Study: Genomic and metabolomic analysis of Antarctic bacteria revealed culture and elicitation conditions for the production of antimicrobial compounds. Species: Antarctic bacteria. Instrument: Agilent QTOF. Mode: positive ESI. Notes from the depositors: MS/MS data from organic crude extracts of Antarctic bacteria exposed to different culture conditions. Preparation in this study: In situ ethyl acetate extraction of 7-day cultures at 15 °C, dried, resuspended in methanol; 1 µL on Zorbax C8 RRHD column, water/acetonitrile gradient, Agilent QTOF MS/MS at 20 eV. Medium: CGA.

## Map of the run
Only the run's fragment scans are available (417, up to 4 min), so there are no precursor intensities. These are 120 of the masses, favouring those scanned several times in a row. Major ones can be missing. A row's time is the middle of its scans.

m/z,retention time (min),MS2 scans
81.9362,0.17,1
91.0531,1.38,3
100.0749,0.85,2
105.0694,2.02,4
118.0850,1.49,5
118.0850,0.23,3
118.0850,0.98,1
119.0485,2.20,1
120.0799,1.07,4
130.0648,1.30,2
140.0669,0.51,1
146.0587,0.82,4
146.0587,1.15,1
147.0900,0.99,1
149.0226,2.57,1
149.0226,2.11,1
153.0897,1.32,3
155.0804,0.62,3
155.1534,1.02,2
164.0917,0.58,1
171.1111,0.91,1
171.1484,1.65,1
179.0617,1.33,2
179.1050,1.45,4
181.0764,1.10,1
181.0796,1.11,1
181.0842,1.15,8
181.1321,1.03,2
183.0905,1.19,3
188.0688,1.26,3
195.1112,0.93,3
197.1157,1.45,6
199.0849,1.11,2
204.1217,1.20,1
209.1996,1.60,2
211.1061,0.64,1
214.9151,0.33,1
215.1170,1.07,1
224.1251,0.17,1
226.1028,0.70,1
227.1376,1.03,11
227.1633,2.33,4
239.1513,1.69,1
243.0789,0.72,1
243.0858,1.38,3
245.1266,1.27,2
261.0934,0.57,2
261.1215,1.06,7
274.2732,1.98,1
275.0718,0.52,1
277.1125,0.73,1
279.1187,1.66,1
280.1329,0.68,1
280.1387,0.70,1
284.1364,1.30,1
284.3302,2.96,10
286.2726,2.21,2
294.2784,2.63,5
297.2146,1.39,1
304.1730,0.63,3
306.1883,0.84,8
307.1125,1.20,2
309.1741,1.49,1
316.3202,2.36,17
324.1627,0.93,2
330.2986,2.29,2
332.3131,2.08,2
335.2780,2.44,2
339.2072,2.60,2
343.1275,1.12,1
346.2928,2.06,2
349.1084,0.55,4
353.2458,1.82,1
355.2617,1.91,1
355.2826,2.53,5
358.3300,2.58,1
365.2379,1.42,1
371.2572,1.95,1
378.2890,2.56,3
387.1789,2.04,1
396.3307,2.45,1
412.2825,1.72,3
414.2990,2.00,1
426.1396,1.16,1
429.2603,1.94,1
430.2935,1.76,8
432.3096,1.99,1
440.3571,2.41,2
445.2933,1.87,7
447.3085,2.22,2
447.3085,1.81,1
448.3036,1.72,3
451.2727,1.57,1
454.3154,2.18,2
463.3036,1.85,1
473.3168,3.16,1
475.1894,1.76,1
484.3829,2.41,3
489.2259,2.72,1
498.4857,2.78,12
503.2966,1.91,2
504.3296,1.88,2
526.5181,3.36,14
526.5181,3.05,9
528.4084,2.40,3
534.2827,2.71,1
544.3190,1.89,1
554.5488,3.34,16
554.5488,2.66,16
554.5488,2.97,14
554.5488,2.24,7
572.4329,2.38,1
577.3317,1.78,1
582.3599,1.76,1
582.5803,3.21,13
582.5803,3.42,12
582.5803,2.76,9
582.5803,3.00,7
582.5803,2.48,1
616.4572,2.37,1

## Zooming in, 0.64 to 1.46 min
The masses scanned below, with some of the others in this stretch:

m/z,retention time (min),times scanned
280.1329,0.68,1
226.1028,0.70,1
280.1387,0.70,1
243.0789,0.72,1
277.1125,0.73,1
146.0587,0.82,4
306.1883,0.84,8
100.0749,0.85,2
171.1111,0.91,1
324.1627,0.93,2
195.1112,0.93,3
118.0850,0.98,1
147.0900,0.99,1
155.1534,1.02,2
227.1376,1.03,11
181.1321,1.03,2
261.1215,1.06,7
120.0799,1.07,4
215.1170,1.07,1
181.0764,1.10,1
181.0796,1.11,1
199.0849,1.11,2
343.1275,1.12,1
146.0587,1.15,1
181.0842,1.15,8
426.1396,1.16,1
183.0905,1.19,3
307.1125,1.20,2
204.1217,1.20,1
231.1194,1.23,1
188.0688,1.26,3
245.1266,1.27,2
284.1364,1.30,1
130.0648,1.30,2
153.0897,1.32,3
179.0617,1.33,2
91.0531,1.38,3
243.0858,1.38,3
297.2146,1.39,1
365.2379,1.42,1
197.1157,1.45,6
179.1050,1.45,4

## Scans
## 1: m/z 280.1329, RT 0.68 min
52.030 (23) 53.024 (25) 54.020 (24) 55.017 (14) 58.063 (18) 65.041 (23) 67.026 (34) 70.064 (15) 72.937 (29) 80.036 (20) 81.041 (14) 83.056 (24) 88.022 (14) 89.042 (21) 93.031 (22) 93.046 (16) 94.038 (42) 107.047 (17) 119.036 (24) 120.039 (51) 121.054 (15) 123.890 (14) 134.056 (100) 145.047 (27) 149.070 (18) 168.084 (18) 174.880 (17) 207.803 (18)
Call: Low-mass fragments fit 70.064 C4H8N+, 58.063 C3H8N+, 55.017 C3H3O+. Commonly read as 70.064 (proline immonium), though other structures fit.

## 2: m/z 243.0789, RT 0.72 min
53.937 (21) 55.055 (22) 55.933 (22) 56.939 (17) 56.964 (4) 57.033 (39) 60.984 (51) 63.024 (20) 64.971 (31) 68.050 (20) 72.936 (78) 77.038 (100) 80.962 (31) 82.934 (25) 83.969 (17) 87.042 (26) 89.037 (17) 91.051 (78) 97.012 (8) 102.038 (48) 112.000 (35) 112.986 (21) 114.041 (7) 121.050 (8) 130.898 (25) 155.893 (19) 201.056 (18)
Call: Low-mass fragments fit 87.042 C4H7O2+, 68.050 C4H6N+, 57.033 C3H5O+, 55.055 C4H7+.

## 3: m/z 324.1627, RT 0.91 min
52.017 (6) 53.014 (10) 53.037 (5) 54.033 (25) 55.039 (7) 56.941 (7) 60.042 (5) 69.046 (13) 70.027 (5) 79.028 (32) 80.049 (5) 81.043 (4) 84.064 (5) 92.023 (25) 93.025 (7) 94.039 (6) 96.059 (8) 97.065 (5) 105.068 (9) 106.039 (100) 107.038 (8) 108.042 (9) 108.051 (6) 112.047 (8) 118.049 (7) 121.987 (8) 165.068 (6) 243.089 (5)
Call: Low-mass fragments fit 118.049 C4H8NO3+, 70.027 C3H4NO+, 69.046 C3H5N2+, 54.033 C3H4N+, 53.014 C2HN2+, 52.017 C3H2N+.

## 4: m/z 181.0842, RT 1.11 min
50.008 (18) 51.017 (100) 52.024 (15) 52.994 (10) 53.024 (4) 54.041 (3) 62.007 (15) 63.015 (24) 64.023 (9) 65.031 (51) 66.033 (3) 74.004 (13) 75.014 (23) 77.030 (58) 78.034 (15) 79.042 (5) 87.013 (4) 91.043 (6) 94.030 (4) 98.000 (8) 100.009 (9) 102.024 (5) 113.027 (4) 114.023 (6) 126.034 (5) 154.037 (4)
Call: Tentative composition C10H13O3+. Much of the strong signal is not assigned to this ion.

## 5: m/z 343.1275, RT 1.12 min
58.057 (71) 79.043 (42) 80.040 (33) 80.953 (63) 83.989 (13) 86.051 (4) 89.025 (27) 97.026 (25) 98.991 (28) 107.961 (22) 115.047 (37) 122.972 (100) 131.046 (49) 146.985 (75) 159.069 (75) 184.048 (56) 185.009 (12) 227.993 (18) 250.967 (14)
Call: Tentative composition C16H20N2NaO5+. This ion alone may not settle the call. Much of the strong signal is not assigned to this ion.

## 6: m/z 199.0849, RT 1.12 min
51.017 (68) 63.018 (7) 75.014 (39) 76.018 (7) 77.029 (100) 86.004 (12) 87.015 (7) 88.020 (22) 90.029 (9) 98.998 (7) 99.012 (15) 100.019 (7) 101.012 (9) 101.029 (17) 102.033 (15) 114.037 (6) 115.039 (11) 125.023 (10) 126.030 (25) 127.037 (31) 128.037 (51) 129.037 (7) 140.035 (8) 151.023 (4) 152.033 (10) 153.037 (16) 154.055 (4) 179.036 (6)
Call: Composition C12H11N2O+; not identified further. This scan alone may not settle the call. Much of the strong signal is not assigned to this ion.

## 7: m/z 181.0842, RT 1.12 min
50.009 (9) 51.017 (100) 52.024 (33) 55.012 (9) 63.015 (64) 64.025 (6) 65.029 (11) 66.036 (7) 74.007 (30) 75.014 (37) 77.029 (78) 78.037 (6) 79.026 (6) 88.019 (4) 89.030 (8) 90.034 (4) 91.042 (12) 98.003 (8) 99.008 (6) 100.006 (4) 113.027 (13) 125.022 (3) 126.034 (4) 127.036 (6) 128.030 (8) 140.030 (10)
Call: Tentative composition C10H13O3+. Much of the strong signal is not assigned to this ion.

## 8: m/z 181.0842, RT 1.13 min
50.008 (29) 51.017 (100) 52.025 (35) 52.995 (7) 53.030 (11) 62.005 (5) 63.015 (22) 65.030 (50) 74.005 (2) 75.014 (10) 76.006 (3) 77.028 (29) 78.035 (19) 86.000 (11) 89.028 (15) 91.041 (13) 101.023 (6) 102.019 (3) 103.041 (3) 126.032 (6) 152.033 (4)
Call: Tentative composition C10H13O3+. Much of the strong signal is not assigned to this ion.

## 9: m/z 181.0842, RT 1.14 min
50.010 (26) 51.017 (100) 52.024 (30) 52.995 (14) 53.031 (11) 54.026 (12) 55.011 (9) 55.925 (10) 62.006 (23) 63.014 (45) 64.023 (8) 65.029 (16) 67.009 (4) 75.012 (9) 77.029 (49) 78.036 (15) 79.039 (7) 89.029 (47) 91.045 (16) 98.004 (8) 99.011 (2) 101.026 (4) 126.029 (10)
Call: Tentative composition C10H13O3+. Much of the strong signal is not assigned to this ion.

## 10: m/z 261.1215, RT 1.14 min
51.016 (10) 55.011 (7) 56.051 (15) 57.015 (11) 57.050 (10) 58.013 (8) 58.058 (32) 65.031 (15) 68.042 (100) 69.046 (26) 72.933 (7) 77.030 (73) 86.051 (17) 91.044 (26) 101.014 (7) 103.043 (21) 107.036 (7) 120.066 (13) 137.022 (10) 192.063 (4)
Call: Tentative composition C14H17N2O3+. This scan alone may not settle the call. Much of the strong signal is not assigned to this ion.

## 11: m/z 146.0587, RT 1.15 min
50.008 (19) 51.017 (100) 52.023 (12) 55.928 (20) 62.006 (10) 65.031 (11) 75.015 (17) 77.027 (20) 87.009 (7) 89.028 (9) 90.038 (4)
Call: Composition C9H8NO+; not identified further. Much of the strong signal is not assigned to this ion.

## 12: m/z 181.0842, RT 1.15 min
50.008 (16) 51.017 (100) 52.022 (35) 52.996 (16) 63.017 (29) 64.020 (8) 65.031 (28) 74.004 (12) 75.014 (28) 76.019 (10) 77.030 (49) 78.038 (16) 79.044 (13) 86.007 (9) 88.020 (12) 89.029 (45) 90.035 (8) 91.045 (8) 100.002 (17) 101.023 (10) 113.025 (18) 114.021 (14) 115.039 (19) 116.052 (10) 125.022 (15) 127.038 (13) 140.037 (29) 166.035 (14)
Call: Tentative composition C10H13O3+. Much of the strong signal is not assigned to this ion.

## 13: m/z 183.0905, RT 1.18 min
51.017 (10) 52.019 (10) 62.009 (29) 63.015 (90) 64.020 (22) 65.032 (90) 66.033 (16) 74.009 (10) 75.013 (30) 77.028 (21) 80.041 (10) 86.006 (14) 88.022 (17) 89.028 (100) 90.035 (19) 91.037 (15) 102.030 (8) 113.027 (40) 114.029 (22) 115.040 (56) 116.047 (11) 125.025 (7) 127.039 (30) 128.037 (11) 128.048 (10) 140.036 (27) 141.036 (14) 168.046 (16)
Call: Tentative composition C12H11N2+. This scan alone may not settle the call. Much of the strong signal is not assigned to this ion.

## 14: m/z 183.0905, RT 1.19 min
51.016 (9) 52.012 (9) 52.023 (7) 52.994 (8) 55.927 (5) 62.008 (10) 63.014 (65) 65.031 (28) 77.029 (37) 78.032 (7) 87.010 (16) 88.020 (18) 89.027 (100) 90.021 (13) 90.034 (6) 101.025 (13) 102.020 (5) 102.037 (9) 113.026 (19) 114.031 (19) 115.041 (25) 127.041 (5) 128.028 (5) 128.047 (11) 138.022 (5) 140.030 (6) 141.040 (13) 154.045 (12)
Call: Composition C12H11N2+; not identified further. This scan alone may not settle the call. Much of the strong signal is not assigned to this ion.

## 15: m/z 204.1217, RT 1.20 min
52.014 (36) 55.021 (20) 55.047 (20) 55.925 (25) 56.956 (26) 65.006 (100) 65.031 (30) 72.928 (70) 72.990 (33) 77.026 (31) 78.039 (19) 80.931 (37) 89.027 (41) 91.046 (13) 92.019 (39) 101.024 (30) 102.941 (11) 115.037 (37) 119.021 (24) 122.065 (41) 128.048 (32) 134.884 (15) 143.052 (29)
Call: Tentative composition C10H14N5+. This scan alone may not settle the call. Much of the strong signal is not assigned to this ion.

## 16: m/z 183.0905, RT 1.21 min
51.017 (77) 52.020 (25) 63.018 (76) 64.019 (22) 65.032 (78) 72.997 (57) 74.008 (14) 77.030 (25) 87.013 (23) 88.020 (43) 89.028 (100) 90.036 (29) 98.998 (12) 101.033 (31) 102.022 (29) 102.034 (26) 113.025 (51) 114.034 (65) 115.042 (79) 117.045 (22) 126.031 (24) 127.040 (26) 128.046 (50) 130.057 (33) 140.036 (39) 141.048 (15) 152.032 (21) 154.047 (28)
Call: Composition C12H11N2+; not identified further. This scan alone may not settle the call. Much of the strong signal is not assigned to this ion.

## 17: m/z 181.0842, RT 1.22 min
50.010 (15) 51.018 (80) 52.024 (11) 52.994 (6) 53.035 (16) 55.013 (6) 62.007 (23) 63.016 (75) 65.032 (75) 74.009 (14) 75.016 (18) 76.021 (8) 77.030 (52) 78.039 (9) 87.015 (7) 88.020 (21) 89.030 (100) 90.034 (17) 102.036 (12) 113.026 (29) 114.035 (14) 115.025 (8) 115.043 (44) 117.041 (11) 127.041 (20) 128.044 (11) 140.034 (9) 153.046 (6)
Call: Tentative composition C10H13O3+. Much of the strong signal is not assigned to this ion.

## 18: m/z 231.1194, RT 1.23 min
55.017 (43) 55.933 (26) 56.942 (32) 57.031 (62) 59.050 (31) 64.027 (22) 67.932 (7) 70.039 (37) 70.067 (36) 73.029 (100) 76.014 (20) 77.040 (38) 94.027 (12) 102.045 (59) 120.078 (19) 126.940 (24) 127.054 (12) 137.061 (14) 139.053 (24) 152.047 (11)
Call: Low-mass fragments fit 59.050 C3H7O+, 55.017 C3H3O+.

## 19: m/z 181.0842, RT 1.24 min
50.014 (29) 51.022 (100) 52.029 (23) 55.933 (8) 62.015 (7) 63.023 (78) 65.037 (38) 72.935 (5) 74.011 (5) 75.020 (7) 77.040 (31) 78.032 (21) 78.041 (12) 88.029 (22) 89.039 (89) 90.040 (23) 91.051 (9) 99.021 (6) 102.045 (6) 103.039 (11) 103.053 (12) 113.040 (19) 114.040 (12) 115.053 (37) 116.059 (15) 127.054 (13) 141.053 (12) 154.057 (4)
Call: Tentative composition C10H13O3+. Estimated probability 0.87.
Possible structures for C10H12O3 [M+H]+ (probability):
Anisyl acetate, COc1ccc(COC(C)=O)cc1, p=24%
other, p=76%
Annotated peaks:
141.053 C7H9O3+ (C3H4 lost)
127.054 C10H7+ (3 H2O lost)
115.053 C9H7+
113.040 C9H5+
103.053 C8H7+ (C2H6O3 lost)
103.039 C4H7O3+ (C6H6 lost)
89.039 C7H5+ (C3H8O3 lost)
77.040 C6H5+
65.037 C5H5+
63.023 C5H3+
51.022 C4H3+

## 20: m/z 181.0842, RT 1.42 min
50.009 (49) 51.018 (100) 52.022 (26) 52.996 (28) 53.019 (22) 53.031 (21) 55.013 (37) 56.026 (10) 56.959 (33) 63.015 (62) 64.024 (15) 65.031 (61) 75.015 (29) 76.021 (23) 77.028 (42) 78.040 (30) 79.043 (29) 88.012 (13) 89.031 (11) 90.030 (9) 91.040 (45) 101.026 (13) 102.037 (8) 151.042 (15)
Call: Tentative composition C10H13O3+. Much of the strong signal is not assigned to this ion.

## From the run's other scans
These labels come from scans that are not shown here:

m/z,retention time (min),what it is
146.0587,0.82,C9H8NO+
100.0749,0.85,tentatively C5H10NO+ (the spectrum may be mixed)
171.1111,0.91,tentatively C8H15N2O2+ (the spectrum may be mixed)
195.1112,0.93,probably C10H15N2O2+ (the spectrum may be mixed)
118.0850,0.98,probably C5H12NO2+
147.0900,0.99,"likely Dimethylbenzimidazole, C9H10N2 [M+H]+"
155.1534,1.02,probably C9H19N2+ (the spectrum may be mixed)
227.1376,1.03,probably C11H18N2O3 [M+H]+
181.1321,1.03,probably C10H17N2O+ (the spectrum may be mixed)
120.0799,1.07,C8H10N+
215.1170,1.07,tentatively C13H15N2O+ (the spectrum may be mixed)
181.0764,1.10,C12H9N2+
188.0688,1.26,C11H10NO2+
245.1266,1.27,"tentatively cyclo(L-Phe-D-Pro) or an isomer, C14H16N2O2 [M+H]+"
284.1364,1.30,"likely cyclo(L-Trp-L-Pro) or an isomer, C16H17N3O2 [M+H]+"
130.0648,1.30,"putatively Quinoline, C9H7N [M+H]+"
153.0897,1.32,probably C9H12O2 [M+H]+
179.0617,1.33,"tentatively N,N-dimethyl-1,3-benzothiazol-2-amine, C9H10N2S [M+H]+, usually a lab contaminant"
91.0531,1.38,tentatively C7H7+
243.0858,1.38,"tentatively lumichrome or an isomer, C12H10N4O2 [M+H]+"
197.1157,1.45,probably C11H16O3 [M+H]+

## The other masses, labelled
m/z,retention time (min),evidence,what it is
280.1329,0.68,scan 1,no label
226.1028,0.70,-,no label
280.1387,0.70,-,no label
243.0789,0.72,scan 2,no label
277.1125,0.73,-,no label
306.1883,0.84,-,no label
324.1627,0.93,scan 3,no label
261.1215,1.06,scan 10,tentatively C14H17N2O3+ (the spectrum may be mixed)
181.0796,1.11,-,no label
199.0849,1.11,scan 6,probably C12H11N2O+ (the spectrum may be mixed)
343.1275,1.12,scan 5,tentatively C16H20N2NaO5+ (the spectrum may be mixed)
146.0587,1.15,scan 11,probably C9H8NO+ (the spectrum may be mixed)
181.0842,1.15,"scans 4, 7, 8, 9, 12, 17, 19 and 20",tentatively C10H13O3+ (the spectrum may be mixed)
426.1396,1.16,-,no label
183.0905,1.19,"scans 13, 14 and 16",tentatively C12H11N2+ (the spectrum may be mixed)
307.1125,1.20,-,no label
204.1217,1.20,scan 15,tentatively C10H14N5+ (the spectrum may be mixed)
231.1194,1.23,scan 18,no label
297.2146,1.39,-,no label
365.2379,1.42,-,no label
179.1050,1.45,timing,probably [M+H-H2O]+ of the molecule that gives 197.1157 (C11H16O3)

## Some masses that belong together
- At 1.45 min, 2 masses probably come from one molecule, C11H16O3: 197.1157 [M+H]+ and 179.1050 [M+H-H2O]+.